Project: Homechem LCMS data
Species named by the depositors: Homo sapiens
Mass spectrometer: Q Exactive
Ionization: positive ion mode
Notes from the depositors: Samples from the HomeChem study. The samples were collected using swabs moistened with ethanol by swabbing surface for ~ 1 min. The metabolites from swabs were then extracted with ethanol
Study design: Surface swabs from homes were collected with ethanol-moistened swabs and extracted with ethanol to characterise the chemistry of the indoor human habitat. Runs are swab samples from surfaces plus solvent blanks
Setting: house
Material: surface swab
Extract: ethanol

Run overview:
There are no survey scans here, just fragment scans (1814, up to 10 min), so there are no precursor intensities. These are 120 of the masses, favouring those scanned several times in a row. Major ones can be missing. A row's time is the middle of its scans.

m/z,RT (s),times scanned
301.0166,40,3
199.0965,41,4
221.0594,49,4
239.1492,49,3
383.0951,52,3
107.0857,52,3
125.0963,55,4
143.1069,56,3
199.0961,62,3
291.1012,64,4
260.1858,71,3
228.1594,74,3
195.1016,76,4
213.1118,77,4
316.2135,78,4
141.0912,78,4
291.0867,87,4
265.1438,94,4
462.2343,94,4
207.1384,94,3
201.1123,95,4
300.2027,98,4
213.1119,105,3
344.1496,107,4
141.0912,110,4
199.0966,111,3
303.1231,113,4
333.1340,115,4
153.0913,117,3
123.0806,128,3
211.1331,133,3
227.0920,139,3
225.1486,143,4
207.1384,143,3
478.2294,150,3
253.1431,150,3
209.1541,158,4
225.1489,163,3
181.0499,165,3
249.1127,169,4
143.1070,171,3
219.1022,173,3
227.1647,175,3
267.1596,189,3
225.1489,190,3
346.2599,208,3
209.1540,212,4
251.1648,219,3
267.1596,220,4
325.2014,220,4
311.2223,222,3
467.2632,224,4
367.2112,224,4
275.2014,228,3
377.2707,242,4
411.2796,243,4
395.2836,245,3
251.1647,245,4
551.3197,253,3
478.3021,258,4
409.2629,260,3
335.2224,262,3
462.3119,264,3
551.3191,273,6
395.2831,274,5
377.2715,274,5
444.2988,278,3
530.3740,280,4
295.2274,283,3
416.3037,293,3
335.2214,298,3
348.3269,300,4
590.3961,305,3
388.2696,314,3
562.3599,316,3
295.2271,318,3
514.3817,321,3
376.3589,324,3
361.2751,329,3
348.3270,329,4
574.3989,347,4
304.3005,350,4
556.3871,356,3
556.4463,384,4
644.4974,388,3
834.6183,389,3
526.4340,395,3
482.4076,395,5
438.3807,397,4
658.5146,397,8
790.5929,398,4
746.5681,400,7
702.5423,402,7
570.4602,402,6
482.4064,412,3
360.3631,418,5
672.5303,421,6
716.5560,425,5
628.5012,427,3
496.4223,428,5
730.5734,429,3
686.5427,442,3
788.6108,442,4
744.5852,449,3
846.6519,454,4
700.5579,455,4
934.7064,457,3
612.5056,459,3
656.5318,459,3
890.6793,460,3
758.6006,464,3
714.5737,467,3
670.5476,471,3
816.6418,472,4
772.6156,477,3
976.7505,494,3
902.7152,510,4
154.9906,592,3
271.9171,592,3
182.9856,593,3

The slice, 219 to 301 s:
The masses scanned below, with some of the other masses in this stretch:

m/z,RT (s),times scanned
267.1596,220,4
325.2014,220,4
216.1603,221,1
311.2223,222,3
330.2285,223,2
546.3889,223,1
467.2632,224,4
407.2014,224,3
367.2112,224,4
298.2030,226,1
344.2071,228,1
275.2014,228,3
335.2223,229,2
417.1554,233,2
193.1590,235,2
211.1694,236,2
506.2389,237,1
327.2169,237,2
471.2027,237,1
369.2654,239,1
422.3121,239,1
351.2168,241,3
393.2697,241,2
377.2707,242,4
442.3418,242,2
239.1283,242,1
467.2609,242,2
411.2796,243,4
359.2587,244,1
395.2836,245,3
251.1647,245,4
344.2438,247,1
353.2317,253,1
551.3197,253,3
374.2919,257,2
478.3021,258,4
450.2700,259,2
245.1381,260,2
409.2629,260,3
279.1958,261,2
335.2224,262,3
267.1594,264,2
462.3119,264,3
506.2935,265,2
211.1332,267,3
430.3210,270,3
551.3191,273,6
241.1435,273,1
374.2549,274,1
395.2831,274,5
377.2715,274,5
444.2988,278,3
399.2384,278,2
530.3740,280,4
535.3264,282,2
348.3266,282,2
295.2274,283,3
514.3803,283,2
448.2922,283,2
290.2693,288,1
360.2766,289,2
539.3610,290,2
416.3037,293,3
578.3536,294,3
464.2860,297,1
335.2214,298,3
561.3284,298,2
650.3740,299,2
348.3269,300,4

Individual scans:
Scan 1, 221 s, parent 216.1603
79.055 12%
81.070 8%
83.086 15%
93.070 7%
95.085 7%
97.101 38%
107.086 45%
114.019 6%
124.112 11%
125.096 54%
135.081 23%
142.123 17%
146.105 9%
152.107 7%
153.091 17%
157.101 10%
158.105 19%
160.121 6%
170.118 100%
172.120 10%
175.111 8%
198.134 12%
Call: Ion C11H22NO3+, likely [M+H]+ of C11H21NO3; structure open. Estimated probability 0.96. Likely class: Fatty Acyls.
Candidates for C11H21NO3 [M+H]+, with the chance of each:
- ethyl 9-amino-9-oxononanoate, CCOC(=O)CCCCCCCC(N)=O (24%)
- none of these (76%)
Peaks:
- m/z 170.118 C9H16NO2+ loss of C2H6O
- m/z 153.091 C9H13O2+
- m/z 152.107 C9H14NO+
- m/z 142.123 C8H16NO+ loss of C3H6O2
- m/z 135.081 C9H11O+
- m/z 125.096 C8H13O+ loss of C3H9NO2
- m/z 124.112 C8H14N+ loss of C3H8O3
- m/z 107.086 C8H11+
- m/z 97.101 C7H13+ loss of C4H9NO3
- m/z 95.085 C7H11+ loss of C4H11NO3
- m/z 93.070 C7H9+
- m/z 83.086 C6H11+ loss of C5H11NO3
- m/z 81.070 C6H9+ loss of C5H13NO3
- m/z 79.055 C6H7+

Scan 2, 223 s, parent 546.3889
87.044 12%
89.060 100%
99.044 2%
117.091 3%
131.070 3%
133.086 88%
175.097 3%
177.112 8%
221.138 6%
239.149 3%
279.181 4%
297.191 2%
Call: Ion C25H56NO11+, likely [M+NH4]+ of C25H52O11; structure open. Estimated probability 0.96. Likely class: Organooxygen compounds.
Candidates for C25H52O11 [M+NH4]+, with the chance of each:
- CC(CO)OCC(C)OCC(C)OCC(C)OCC(C)OCCOCCOCCOCCOCCO (in silico) (11%)
- CC(O)COC(C)COC(C)COC(C)COC(C)COCCOCCOCCOCCOCCO (in silico) (5%)
- none of these (84%)
Peaks:
- m/z 221.138 C10H21O5+
- m/z 177.112 C8H17O4+
- m/z 133.086 C6H13O3+
- m/z 89.060 C4H9O2+
- m/z 87.044 C4H7O2+

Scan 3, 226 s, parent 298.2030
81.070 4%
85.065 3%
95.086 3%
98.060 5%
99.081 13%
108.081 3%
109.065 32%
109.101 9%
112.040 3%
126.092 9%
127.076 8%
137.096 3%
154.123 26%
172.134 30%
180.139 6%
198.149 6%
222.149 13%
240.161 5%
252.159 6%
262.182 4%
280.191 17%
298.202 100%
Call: Ion formula C16H28NO4+; adduct and structure open. Estimated probability 1.00.
Peaks:
- m/z 298.202 C16H28NO4+ precursor
- m/z 280.191 C16H26NO3+ loss of H2O
- m/z 262.182 C16H24NO2+ loss of 2 H2O
- m/z 252.159 C14H22NO3+ loss of C2H6O
- m/z 240.161 C13H22NO3+ loss of C3H6O
- m/z 222.149 C13H20NO2+ loss of C3H8O2
- m/z 198.149 C11H20NO2+ loss of C5H8O2
- m/z 180.139 C11H18NO+ loss of C5H10O3
- m/z 172.134 C9H18NO2+ loss of C7H10O2
- m/z 154.123 C9H16NO+ loss of C7H12O3
- m/z 137.096 C9H13O+ loss of C7H15NO3
- m/z 127.076 C7H11O2+ loss of C9H17NO2
- m/z 126.092 C7H12NO+ loss of C9H16O3
- m/z 112.040 C5H6NO2+ loss of C11H22O2
- m/z 109.101 C8H13+ loss of C8H15NO4
- m/z 109.065 C7H9O+ loss of C9H19NO3
- m/z 108.081 C7H10N+ loss of C9H18O4
- m/z 99.081 C6H11O+ loss of C10H17NO3
- m/z 98.060 C5H8NO+
- m/z 95.086 C7H11+
- m/z 85.065 C5H9O+
- m/z 81.070 C6H9+

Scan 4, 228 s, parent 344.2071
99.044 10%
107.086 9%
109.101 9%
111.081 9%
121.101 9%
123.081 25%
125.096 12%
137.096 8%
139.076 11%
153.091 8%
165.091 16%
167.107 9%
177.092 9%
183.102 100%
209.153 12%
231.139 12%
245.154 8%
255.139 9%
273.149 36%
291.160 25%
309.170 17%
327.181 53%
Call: Ion C17H30NO6+, likely [M+NH4]+ of C17H26O6; structure open. Estimated probability 0.97.
Peaks:
- m/z 327.181 C17H27O6+ loss of NH3
- m/z 309.170 C17H25O5+ loss of H2O + NH3
- m/z 291.160 C17H23O4+ loss of 2 H2O + NH3
- m/z 273.149 C17H21O3+
- m/z 255.139 C17H19O2+
- m/z 245.154 C16H21O2+
- m/z 231.139 C15H19O2+
- m/z 209.153 C13H21O2+ loss of C4H9NO4
- m/z 183.102 C10H15O3+ loss of C7H15NO3
- m/z 177.092 C11H13O2+
- m/z 167.107 C10H15O2+ loss of C7H15NO4
- m/z 165.091 C10H13O2+ loss of C7H17NO4
- m/z 153.091 C9H13O2+ loss of C8H17NO4
- m/z 139.076 C8H11O2+
- m/z 137.096 C9H13O+
- m/z 125.096 C8H13O+
- m/z 123.081 C8H11O+
- m/z 121.101 C9H13+
- m/z 111.081 C7H11O+
- m/z 109.101 C8H13+
- m/z 107.086 C8H11+
- m/z 99.044 C5H7O2+

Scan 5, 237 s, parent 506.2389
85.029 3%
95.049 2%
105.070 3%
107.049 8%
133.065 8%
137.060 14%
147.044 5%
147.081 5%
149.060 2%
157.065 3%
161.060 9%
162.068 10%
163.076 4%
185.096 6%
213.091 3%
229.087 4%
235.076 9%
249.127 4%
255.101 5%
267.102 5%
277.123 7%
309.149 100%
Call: Ion C26H36NO9+, likely [M+NH4]+ of C26H32O9; structure open. Estimated probability 0.94.
Peaks:
- m/z 309.149 C20H21O3+ loss of C6H15NO6
- m/z 277.123 C19H17O2+
- m/z 267.102 C17H15O3+
- m/z 235.076 C16H11O2+
- m/z 229.087 C14H13O3+
- m/z 185.096 C13H13O+
- m/z 162.068 C10H10O2+•
- m/z 161.060 C10H9O2+
- m/z 147.081 C10H11O+
- m/z 147.044 C9H7O2+
- m/z 137.060 C8H9O2+
- m/z 133.065 C9H9O+
- m/z 107.049 C7H7O+

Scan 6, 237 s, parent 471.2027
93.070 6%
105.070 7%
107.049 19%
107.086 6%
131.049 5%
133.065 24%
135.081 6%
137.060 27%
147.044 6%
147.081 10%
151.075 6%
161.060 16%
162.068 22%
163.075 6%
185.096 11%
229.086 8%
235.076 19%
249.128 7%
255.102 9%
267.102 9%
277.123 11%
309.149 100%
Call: Appears at about the same time as scan 5, and together they fit one molecule, C26H32O9, as [M+NH4]+ there and [M+H-H2O]+ here. That would make the ion C26H31O8+.
Peaks:
- m/z 309.149 C20H21O3+ loss of C6H10O5
- m/z 277.123 C19H17O2+ loss of C7H14O6
- m/z 267.102 C17H15O3+
- m/z 255.102 C16H15O3+
- m/z 249.128 C18H17O+
- m/z 235.076 C16H11O2+
- m/z 229.086 C14H13O3+
- m/z 185.096 C13H13O+
- m/z 163.075 C10H11O2+
- m/z 162.068 C10H10O2+•
- m/z 161.060 C10H9O2+
- m/z 151.075 C9H11O2+
- m/z 147.081 C10H11O+
- m/z 147.044 C9H7O2+
- m/z 137.060 C8H9O2+
- m/z 135.081 C9H11O+
- m/z 133.065 C9H9O+
- m/z 131.049 C9H7O+
- m/z 107.086 C8H11+
- m/z 107.049 C7H7O+
- m/z 105.070 C8H9+
- m/z 93.070 C7H9+

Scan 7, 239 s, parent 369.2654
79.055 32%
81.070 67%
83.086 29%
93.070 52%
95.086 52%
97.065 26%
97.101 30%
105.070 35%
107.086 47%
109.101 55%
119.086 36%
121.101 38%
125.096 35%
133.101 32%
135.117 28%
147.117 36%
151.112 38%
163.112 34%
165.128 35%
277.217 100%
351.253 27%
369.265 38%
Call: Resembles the [M+H-H2O]+ spectrum of FA 18:2;O3 (m/z 311.2217); the precursor differs by +C3H6O. 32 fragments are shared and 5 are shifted. That gives C21H37O5+. The scaffold is a hypothesis.
Peaks:
- m/z 369.265 C21H37O5+ precursor
- m/z 351.253 C21H35O4+ loss of H2O
- m/z 165.128 C11H17O+
- m/z 163.112 C11H15O+
- m/z 151.112 C10H15O+
- m/z 147.117 C11H15+
- m/z 135.117 C10H15+
- m/z 133.101 C10H13+
- m/z 125.096 C8H13O+
- m/z 121.101 C9H13+
- m/z 119.086 C9H11+
- m/z 109.101 C8H13+
- m/z 107.086 C8H11+
- m/z 105.070 C8H9+
- m/z 97.101 C7H13+
- m/z 97.065 C6H9O+
- m/z 95.086 C7H11+
- m/z 93.070 C7H9+
- m/z 83.086 C6H11+
- m/z 81.070 C6H9+
- m/z 79.055 C6H7+

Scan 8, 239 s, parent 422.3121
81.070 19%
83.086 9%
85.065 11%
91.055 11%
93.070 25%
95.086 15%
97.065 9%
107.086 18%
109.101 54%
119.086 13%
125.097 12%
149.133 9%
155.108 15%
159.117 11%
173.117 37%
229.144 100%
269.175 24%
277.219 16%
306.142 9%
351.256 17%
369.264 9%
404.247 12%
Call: A weak lead: MG 18:1;O3, C21H40O7, [M+NH4]+. Estimated probability 0.70.
Peaks:
- m/z 369.264 C21H37O5+ loss of 2 H2O + NH3
- m/z 229.144 C12H21O4+
- m/z 173.117 C9H17O3+
- m/z 159.117 C12H15+
- m/z 149.133 C11H17+
- m/z 125.097 C8H13O+
- m/z 119.086 C9H11+
- m/z 109.101 C8H13+
- m/z 107.086 C8H11+
- m/z 97.065 C6H9O+
- m/z 95.086 C7H11+
- m/z 93.070 C7H9+
- m/z 91.055 C7H7+
- m/z 85.065 C5H9O+
- m/z 83.086 C6H11+
- m/z 81.070 C6H9+

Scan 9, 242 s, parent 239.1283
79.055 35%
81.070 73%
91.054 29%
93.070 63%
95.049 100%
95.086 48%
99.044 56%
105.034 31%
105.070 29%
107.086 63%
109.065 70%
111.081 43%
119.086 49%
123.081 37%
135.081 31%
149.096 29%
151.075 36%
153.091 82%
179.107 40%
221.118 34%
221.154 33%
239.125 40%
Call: Ion formula C13H19O4+; adduct and structure open. Estimated probability 0.98.
Peaks:
- m/z 221.118 C13H17O3+ loss of H2O
- m/z 179.107 C11H15O2+ loss of C2H4O2
- m/z 153.091 C9H13O2+ loss of C4H6O2
- m/z 151.075 C9H11O2+ loss of C4H8O2
- m/z 149.096 C10H13O+ loss of C3H6O3
- m/z 135.081 C9H11O+ loss of C4H8O3
- m/z 123.081 C8H11O+ loss of C5H8O3
- m/z 119.086 C9H11+ loss of C4H8O4
- m/z 111.081 C7H11O+ loss of C6H8O3
- m/z 109.065 C7H9O+ loss of C6H10O3
- m/z 107.086 C8H11+ loss of C5H8O4
- m/z 105.070 C8H9+ loss of C5H10O4
- m/z 105.034 C7H5O+ loss of C6H14O3
- m/z 99.044 C5H7O2+ loss of C8H12O2
- m/z 95.086 C7H11+ loss of C6H8O4
- m/z 95.049 C6H7O+ loss of C7H12O3
- m/z 93.070 C7H9+ loss of C6H10O4
- m/z 91.054 C7H7+ loss of C6H12O4
- m/z 81.070 C6H9+ loss of C7H10O4
- m/z 79.055 C6H7+ loss of C7H12O4

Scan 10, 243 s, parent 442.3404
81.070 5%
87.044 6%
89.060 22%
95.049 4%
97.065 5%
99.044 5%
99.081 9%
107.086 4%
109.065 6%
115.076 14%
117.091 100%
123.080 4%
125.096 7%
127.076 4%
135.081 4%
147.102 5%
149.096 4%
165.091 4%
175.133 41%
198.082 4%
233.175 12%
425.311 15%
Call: C22H44N5O4+ fits the precursor's mass; [M+H]+ of C22H43N5O4. Structure not assigned.
Peaks:
- m/z 425.311 C22H41N4O4+ loss of NH3
- m/z 233.175 C12H25O4+
- m/z 175.133 C9H19O3+
- m/z 147.102 C7H15O3+
- m/z 125.096 C8H13O+
- m/z 117.091 C6H13O2+
- m/z 115.076 C6H11O2+
- m/z 109.065 C7H9O+
- m/z 107.086 C8H11+
- m/z 99.081 C6H11O+
- m/z 99.044 C5H7O2+
- m/z 97.065 C6H9O+
- m/z 87.044 C4H7O2+
- m/z 81.070 C6H9+

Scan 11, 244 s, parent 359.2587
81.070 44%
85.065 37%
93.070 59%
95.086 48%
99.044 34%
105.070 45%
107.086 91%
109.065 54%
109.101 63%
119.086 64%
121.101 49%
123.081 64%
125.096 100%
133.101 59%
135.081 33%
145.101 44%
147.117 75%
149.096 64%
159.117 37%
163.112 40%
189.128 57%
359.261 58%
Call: Ion formula probably C23H35O3+. Estimated probability 0.78.
Peaks:
- m/z 359.261 C23H35O3+ precursor
- m/z 189.128 C13H17O+ loss of C10H18O2
- m/z 163.112 C11H15O+ loss of C12H20O2
- m/z 159.117 C12H15+
- m/z 149.096 C10H13O+
- m/z 147.117 C11H15+
- m/z 145.101 C11H13+
- m/z 135.081 C9H11O+
- m/z 133.101 C10H13+
- m/z 125.096 C8H13O+
- m/z 123.081 C8H11O+
- m/z 121.101 C9H13+
- m/z 119.086 C9H11+
- m/z 109.101 C8H13+
- m/z 109.065 C7H9O+
- m/z 107.086 C8H11+
- m/z 105.070 C8H9+
- m/z 99.044 C5H7O2+
- m/z 95.086 C7H11+
- m/z 93.070 C7H9+
- m/z 85.065 C5H9O+
- m/z 81.070 C6H9+

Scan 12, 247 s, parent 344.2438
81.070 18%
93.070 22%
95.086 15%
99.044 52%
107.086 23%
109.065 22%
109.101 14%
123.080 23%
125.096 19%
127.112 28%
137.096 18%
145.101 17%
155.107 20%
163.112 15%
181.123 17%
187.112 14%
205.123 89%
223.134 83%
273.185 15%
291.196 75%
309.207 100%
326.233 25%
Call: Ion formula probably C18H34NO5+. Estimated probability 0.56.
Peaks:
- m/z 326.233 C18H32NO4+ loss of H2O
- m/z 309.207 C18H29O4+ loss of H2O + NH3
- m/z 291.196 C18H27O3+ loss of 2 H2O + NH3
- m/z 273.185 C18H25O2+
- m/z 187.112 C13H15O+
- m/z 181.123 C11H17O2+ loss of C7H17NO3
- m/z 163.112 C11H15O+
- m/z 155.107 C9H15O2+ loss of C9H19NO3
- m/z 145.101 C11H13+
- m/z 137.096 C9H13O+
- m/z 127.112 C8H15O+
- m/z 125.096 C8H13O+
- m/z 123.080 C8H11O+
- m/z 109.101 C8H13+
- m/z 109.065 C7H9O+
- m/z 107.086 C8H11+
- m/z 99.044 C5H7O2+
- m/z 95.086 C7H11+
- m/z 93.070 C7H9+
- m/z 81.070 C6H9+

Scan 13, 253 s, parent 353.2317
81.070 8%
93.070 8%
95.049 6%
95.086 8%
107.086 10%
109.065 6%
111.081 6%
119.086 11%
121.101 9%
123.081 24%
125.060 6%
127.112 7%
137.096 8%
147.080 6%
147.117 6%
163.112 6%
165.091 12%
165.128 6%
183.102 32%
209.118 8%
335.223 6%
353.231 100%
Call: Ion formula C20H33O5+; adduct and structure open. Another ion of the same compound would help confirm this. Estimated probability 0.95.
Peaks:
- m/z 353.231 C20H33O5+ precursor
- m/z 335.223 C20H31O4+ loss of H2O
- m/z 209.118 C12H17O3+ loss of C8H16O2
- m/z 183.102 C10H15O3+ loss of C10H18O2
- m/z 165.128 C11H17O+ loss of C9H16O4
- m/z 165.091 C10H13O2+ loss of C10H20O3
- m/z 163.112 C11H15O+ loss of C9H18O4
- m/z 147.117 C11H15+
- m/z 147.080 C10H11O+
- m/z 137.096 C9H13O+
- m/z 127.112 C8H15O+
- m/z 125.060 C7H9O2+
- m/z 123.081 C8H11O+
- m/z 121.101 C9H13+
- m/z 119.086 C9H11+
- m/z 111.081 C7H11O+
- m/z 109.065 C7H9O+
- m/z 107.086 C8H11+
- m/z 95.086 C7H11+
- m/z 95.049 C6H7O+
- m/z 93.070 C7H9+
- m/z 81.070 C6H9+

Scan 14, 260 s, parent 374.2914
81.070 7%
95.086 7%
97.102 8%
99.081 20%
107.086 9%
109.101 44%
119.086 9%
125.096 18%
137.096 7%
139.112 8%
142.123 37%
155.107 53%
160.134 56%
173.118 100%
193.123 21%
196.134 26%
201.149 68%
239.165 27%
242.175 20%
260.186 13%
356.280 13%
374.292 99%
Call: Ion formula probably C20H40NO5+. Estimated probability 0.79.
Peaks:
- m/z 374.292 C20H40NO5+ precursor
- m/z 356.280 C20H38NO4+ loss of H2O
- m/z 260.186 C13H26NO4+ loss of C7H14O
- m/z 242.175 C13H24NO3+ loss of C7H16O2
- m/z 201.149 C11H21O3+ loss of C9H19NO2
- m/z 196.134 C11H18NO2+
- m/z 193.123 C12H17O2+
- m/z 173.118 C9H17O3+
- m/z 160.134 C8H18NO2+
- m/z 155.107 C9H15O2+
- m/z 142.123 C8H16NO+
- m/z 139.112 C9H15O+
- m/z 137.096 C9H13O+
- m/z 125.096 C8H13O+
- m/z 119.086 C9H11+
- m/z 109.101 C8H13+
- m/z 107.086 C8H11+
- m/z 99.081 C6H11O+
- m/z 97.102 C7H13+
- m/z 95.086 C7H11+
- m/z 81.070 C6H9+

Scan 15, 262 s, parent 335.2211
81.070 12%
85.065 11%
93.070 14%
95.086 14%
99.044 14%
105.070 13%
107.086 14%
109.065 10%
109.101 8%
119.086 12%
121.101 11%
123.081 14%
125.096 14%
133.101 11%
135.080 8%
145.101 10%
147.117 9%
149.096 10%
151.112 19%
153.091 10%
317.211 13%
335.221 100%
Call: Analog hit: 6-Oxocativic acid | CC1=CC(=O)C2C(C)(C)CCCC2(C)C1CCC(C)CC(=O)O | [M+H]+ | delta +13.9793 | +O -H2. 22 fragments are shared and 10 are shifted. Likely C20H30O4, observed as [M+H]+. The formula is firmer than the structure.
Peaks:
- m/z 335.221 C20H31O4+ precursor
- m/z 317.211 C20H29O3+ loss of H2O
- m/z 153.091 C9H13O2+ loss of C11H18O2
- m/z 151.112 C10H15O+ loss of C10H16O3
- m/z 149.096 C10H13O+ loss of C10H18O3
- m/z 147.117 C11H15+ loss of C9H16O4
- m/z 145.101 C11H13+ loss of C9H18O4
- m/z 135.080 C9H11O+
- m/z 133.101 C10H13+
- m/z 125.096 C8H13O+
- m/z 123.081 C8H11O+
- m/z 121.101 C9H13+
- m/z 119.086 C9H11+
- m/z 109.101 C8H13+
- m/z 109.065 C7H9O+
- m/z 107.086 C8H11+
- m/z 105.070 C8H9+
- m/z 95.086 C7H11+
- m/z 93.070 C7H9+
- m/z 81.070 C6H9+

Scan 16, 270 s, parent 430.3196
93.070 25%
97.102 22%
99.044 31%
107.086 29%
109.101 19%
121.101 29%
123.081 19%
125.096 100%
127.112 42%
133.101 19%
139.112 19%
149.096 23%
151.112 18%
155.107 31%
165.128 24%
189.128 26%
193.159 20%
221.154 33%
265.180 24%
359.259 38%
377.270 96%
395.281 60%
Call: Ion C23H44NO6+, likely [M+NH4]+ of C23H40O6; structure open. Estimated probability 0.91.
Peaks:
- m/z 395.281 C23H39O5+ loss of H2O + NH3
- m/z 377.270 C23H37O4+ loss of 2 H2O + NH3
- m/z 359.259 C23H35O3+
- m/z 221.154 C14H21O2+
- m/z 193.159 C13H21O+
- m/z 189.128 C13H17O+
- m/z 165.128 C11H17O+
- m/z 155.107 C9H15O2+
- m/z 151.112 C10H15O+
- m/z 149.096 C10H13O+
- m/z 139.112 C9H15O+
- m/z 133.101 C10H13+
- m/z 127.112 C8H15O+
- m/z 125.096 C8H13O+
- m/z 123.081 C8H11O+
- m/z 121.101 C9H13+
- m/z 109.101 C8H13+
- m/z 107.086 C8H11+
- m/z 99.044 C5H7O2+
- m/z 97.102 C7H13+
- m/z 93.070 C7H9+

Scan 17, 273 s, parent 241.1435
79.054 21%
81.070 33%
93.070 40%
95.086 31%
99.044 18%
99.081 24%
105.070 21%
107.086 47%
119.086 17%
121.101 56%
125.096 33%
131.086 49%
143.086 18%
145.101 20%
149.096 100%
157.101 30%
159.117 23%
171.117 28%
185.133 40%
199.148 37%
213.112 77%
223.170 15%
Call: Ion C13H21O4+, likely [M+H]+ of C13H20O4; structure open. Estimated probability 0.91.
Peaks:
- m/z 213.112 C11H17O4+ loss of C2H4
- m/z 159.117 C12H15+
- m/z 157.101 C12H13+
- m/z 149.096 C10H13O+ loss of C3H8O3
- m/z 145.101 C11H13+
- m/z 143.086 C11H11+
- m/z 131.086 C10H11+
- m/z 125.096 C8H13O+ loss of C5H8O3
- m/z 121.101 C9H13+ loss of C4H8O4
- m/z 119.086 C9H11+ loss of C4H10O4
- m/z 107.086 C8H11+ loss of C5H10O4
- m/z 105.070 C8H9+ loss of C5H12O4
- m/z 99.081 C6H11O+ loss of C7H10O3
- m/z 99.044 C5H7O2+ loss of C8H14O2
- m/z 95.086 C7H11+ loss of C6H10O4
- m/z 93.070 C7H9+ loss of C6H12O4
- m/z 81.070 C6H9+ loss of C7H12O4
- m/z 79.054 C6H7+ loss of C7H14O4

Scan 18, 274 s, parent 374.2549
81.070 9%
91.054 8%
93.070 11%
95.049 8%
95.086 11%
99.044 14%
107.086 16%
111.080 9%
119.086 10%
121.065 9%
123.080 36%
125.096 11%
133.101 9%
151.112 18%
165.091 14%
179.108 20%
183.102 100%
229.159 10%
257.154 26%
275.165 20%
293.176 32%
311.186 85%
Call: Ion C19H36NO6+, likely [M+NH4]+ of C19H32O6; structure open. Estimated probability 0.91.
Peaks:
- m/z 311.186 C17H27O5+
- m/z 293.176 C17H25O4+
- m/z 275.165 C17H23O3+
- m/z 257.154 C17H21O2+
- m/z 229.159 C16H21O+
- m/z 183.102 C10H15O3+ loss of C9H21NO3
- m/z 165.091 C10H13O2+
- m/z 151.112 C10H15O+
- m/z 133.101 C10H13+
- m/z 125.096 C8H13O+
- m/z 123.080 C8H11O+
- m/z 121.065 C8H9O+
- m/z 119.086 C9H11+
- m/z 111.080 C7H11O+
- m/z 107.086 C8H11+
- m/z 99.044 C5H7O2+
- m/z 95.086 C7H11+
- m/z 95.049 C6H7O+
- m/z 93.070 C7H9+
- m/z 91.054 C7H7+
- m/z 81.070 C6H9+

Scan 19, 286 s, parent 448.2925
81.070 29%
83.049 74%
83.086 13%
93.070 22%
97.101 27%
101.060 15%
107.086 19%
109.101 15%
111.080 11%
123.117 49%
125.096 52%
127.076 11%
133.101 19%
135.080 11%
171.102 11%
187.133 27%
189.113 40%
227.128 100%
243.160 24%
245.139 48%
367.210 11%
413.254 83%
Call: Ion C22H42NO8+, likely [M+NH4]+ of C22H38O8; structure open. Estimated probability 0.97.
Peaks:
- m/z 413.254 C22H37O7+ loss of H2O + NH3
- m/z 245.139 C12H21O5+
- m/z 243.160 C13H23O4+
- m/z 227.128 C12H19O4+
- m/z 189.113 C9H17O4+
- m/z 187.133 C10H19O3+
- m/z 171.102 C9H15O3+
- m/z 135.080 C9H11O+
- m/z 133.101 C10H13+
- m/z 127.076 C7H11O2+
- m/z 125.096 C8H13O+
- m/z 123.117 C9H15+
- m/z 111.080 C7H11O+
- m/z 109.101 C8H13+
- m/z 107.086 C8H11+
- m/z 101.060 C5H9O2+
- m/z 97.101 C7H13+
- m/z 93.070 C7H9+
- m/z 83.086 C6H11+
- m/z 83.049 C5H7O+
- m/z 81.070 C6H9+

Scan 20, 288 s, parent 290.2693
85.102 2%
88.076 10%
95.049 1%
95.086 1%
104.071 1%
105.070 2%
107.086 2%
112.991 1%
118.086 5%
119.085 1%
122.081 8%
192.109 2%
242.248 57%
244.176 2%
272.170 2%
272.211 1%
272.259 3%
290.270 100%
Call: Ion formula C16H36NO3+; adduct and structure open. Estimated probability 0.99. Likely class: Organonitrogen compounds.
Peaks:
- m/z 290.270 C16H36NO3+ precursor
- m/z 272.259 C16H34NO2+ loss of H2O
- m/z 242.248 C15H32NO+ loss of CH4O2
- m/z 122.081 C4H12NO3+ loss of C12H24
- m/z 118.086 C5H12NO2+ loss of C11H24O
- m/z 88.076 C4H10NO+

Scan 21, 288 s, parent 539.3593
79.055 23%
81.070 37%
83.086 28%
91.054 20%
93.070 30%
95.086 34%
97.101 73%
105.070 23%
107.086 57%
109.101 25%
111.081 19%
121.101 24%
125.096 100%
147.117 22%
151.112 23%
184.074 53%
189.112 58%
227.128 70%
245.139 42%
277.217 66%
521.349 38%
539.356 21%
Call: Level 4: C30H51O8+.
Peaks:
- m/z 539.356 C30H51O8+ precursor
- m/z 521.349 C30H49O7+ loss of H2O
- m/z 277.217 C18H29O2+
- m/z 245.139 C12H21O5+
- m/z 227.128 C12H19O4+
- m/z 189.112 C9H17O4+
- m/z 151.112 C10H15O+
- m/z 147.117 C11H15+
- m/z 125.096 C8H13O+
- m/z 121.101 C9H13+
- m/z 111.081 C7H11O+
- m/z 109.101 C8H13+
- m/z 107.086 C8H11+
- m/z 105.070 C8H9+
- m/z 97.101 C7H13+
- m/z 95.086 C7H11+
- m/z 93.070 C7H9+
- m/z 91.054 C7H7+
- m/z 83.086 C6H11+
- m/z 81.070 C6H9+
- m/z 79.055 C6H7+

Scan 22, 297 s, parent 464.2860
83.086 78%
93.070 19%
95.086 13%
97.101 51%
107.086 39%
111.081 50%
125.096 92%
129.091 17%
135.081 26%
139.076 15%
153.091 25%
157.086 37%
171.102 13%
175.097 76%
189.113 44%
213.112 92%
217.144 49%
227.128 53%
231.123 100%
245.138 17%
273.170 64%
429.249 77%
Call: Ion C22H42NO9+, likely [M+NH4]+ of C22H38O9; structure open. Estimated probability 0.99. Likely class: Glycerolipids.
Peaks:
- m/z 429.249 C22H37O8+ loss of H2O + NH3
- m/z 273.170 C14H25O5+ loss of C8H17NO4
- m/z 245.138 C12H21O5+
- m/z 231.123 C11H19O5+
- m/z 227.128 C12H19O4+
- m/z 217.144 C11H21O4+
- m/z 213.112 C11H17O4+
- m/z 189.113 C9H17O4+
- m/z 175.097 C8H15O4+
- m/z 171.102 C9H15O3+
- m/z 157.086 C8H13O3+
- m/z 153.091 C9H13O2+
- m/z 139.076 C8H11O2+
- m/z 135.081 C9H11O+
- m/z 129.091 C7H13O2+
- m/z 125.096 C8H13O+
- m/z 111.081 C7H11O+
- m/z 107.086 C8H11+
- m/z 97.101 C7H13+
- m/z 95.086 C7H11+
- m/z 93.070 C7H9+
- m/z 83.086 C6H11+

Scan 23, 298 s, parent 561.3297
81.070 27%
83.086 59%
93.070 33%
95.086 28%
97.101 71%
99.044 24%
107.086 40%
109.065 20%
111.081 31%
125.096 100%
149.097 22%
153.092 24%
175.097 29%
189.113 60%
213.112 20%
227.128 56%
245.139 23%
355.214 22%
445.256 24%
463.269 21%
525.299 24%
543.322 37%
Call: Ion formula probably C28H49O11+.
Peaks:
- m/z 463.269 C26H39O7+
- m/z 245.139 C12H21O5+
- m/z 227.128 C12H19O4+
- m/z 213.112 C11H17O4+
- m/z 189.113 C9H17O4+
- m/z 175.097 C8H15O4+
- m/z 153.092 C9H13O2+
- m/z 149.097 C10H13O+
- m/z 125.096 C8H13O+
- m/z 111.081 C7H11O+
- m/z 109.065 C7H9O+
- m/z 107.086 C8H11+
- m/z 99.044 C5H7O2+
- m/z 97.101 C7H13+
- m/z 95.086 C7H11+
- m/z 93.070 C7H9+
- m/z 83.086 C6H11+
- m/z 81.070 C6H9+

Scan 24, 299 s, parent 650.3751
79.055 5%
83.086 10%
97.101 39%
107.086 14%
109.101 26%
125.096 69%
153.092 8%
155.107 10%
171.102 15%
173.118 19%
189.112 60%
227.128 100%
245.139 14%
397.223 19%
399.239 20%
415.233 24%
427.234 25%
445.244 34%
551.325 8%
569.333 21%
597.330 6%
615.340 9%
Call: Ion formula probably C31H56NO13+.
Peaks:
- m/z 615.340 C31H51O12+ loss of H2O + NH3
- m/z 597.330 C31H49O11+ loss of 2 H2O + NH3
- m/z 569.333 C30H49O10+
- m/z 445.244 C22H37O9+
- m/z 427.234 C22H35O8+
- m/z 415.233 C21H35O8+
- m/z 399.239 C21H35O7+
- m/z 397.223 C21H33O7+
- m/z 245.139 C12H21O5+
- m/z 227.128 C12H19O4+
- m/z 189.112 C9H17O4+
- m/z 173.118 C9H17O3+
- m/z 171.102 C9H15O3+
- m/z 155.107 C9H15O2+
- m/z 153.092 C9H13O2+
- m/z 125.096 C8H13O+
- m/z 109.101 C8H13+
- m/z 107.086 C8H11+
- m/z 97.101 C7H13+
- m/z 83.086 C6H11+
- m/z 79.055 C6H7+

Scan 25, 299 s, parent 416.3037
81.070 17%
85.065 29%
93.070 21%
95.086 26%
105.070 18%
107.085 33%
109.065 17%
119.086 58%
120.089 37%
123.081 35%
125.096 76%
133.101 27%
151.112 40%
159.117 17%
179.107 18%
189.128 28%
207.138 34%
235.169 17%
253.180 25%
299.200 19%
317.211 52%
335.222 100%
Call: Small ions: 159.117 C12H15+, 151.112 C10H15O+, 133.101 C10H13+, 125.096 C8H13O+, 123.081 C8H11O+, 119.086 C9H11+, 109.065 C7H9O+, 107.085 C8H11+, 105.070 C8H9+, 95.086 C7H11+, 93.070 C7H9+, 85.065 C5H9O+, 81.070 C6H9+.

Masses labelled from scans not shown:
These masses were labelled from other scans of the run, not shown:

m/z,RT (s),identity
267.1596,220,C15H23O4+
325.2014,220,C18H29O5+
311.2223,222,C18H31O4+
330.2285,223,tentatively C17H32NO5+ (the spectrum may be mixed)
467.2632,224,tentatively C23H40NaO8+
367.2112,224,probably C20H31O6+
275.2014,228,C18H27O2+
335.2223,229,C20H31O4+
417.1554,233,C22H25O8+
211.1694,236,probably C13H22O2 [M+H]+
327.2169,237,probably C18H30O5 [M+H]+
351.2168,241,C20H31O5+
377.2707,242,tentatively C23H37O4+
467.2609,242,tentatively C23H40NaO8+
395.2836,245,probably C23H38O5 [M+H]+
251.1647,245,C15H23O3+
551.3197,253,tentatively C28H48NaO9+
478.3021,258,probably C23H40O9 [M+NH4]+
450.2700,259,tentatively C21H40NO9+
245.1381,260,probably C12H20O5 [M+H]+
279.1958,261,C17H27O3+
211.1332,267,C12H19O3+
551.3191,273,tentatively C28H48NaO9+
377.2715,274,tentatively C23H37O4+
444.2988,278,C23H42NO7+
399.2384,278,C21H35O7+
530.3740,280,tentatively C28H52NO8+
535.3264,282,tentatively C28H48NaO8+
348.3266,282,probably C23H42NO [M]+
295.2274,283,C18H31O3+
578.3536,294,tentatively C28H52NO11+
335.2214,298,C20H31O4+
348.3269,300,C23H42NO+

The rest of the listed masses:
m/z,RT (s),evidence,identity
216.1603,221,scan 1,probably C11H21NO3 [M+H]+
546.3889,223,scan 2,"probably C25H52O11 [M+NH4]+, in a PEG-type series, so probably a contaminant"
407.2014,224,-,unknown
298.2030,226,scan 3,C16H28NO4+
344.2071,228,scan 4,probably C17H26O6 [M+NH4]+
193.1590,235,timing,probably [M+H-H2O]+ of the molecule that gives 211.1694 (C13H22O2)
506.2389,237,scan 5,probably C26H32O9 [M+NH4]+
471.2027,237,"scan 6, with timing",probably [M+H-H2O]+ of the molecule that gives 506.2389 (C26H32O9)
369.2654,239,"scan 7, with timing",probably [M+H-2H2O]+ of the molecule that gives 422.3121 (tentatively MG 18:1;O3)
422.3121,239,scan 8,"tentatively MG 18:1;O3, C21H40O7 [M+NH4]+"
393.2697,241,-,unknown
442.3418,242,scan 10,probably C22H43N5O4 [M+H]+
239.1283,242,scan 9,C13H19O4+
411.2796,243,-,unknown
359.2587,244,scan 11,tentatively C23H35O3+
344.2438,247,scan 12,tentatively C18H34NO5+
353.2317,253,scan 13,probably C20H33O5+
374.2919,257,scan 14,tentatively C20H40NO5+
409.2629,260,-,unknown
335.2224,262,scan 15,probably C20H30O4 [M+H]+
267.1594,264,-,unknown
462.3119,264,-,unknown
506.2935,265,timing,probably [2M+NH4]+ of the molecule that gives 245.1381 (C12H20O5)
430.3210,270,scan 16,probably C23H40O6 [M+NH4]+
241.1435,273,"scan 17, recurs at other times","probably C13H20O4 [M+H]+ (perhaps background, or a peak's tail)"
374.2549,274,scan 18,probably C19H32O6 [M+NH4]+
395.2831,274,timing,probably [M+H-H2O]+ of the molecule that gives 430.3210 (C23H40O6)
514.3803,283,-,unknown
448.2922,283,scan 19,probably C22H38O8 [M+NH4]+
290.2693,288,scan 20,C16H36NO3+
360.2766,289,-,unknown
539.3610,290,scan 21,C30H51O8+
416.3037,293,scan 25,unknown
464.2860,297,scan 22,probably C22H38O9 [M+NH4]+
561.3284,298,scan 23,tentatively C28H49O11+
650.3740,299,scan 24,tentatively C31H56NO13+

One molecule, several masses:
- At 236 s, 2 masses probably come from one molecule, C13H22O2: 211.1694 [M+H]+ and 193.1590 [M+H-H2O]+.
- At 237 s, 2 masses probably come from one molecule, C26H32O9: 506.2389 [M+NH4]+ and 471.2027 [M+H-H2O]+.
- At 239 s, 2 masses probably come from one molecule, tentatively MG 18:1;O3 (C21H40O7): 422.3121 [M+NH4]+ and 369.2654 [M+H-2H2O]+.
- At 260 s, 2 masses probably come from one molecule, C12H20O5: 245.1381 [M+H]+ and 506.2935 [2M+NH4]+.
- At 270 s, 2 masses probably come from one molecule, C23H40O6: 430.3210 [M+NH4]+ and 395.2831 [M+H-H2O]+.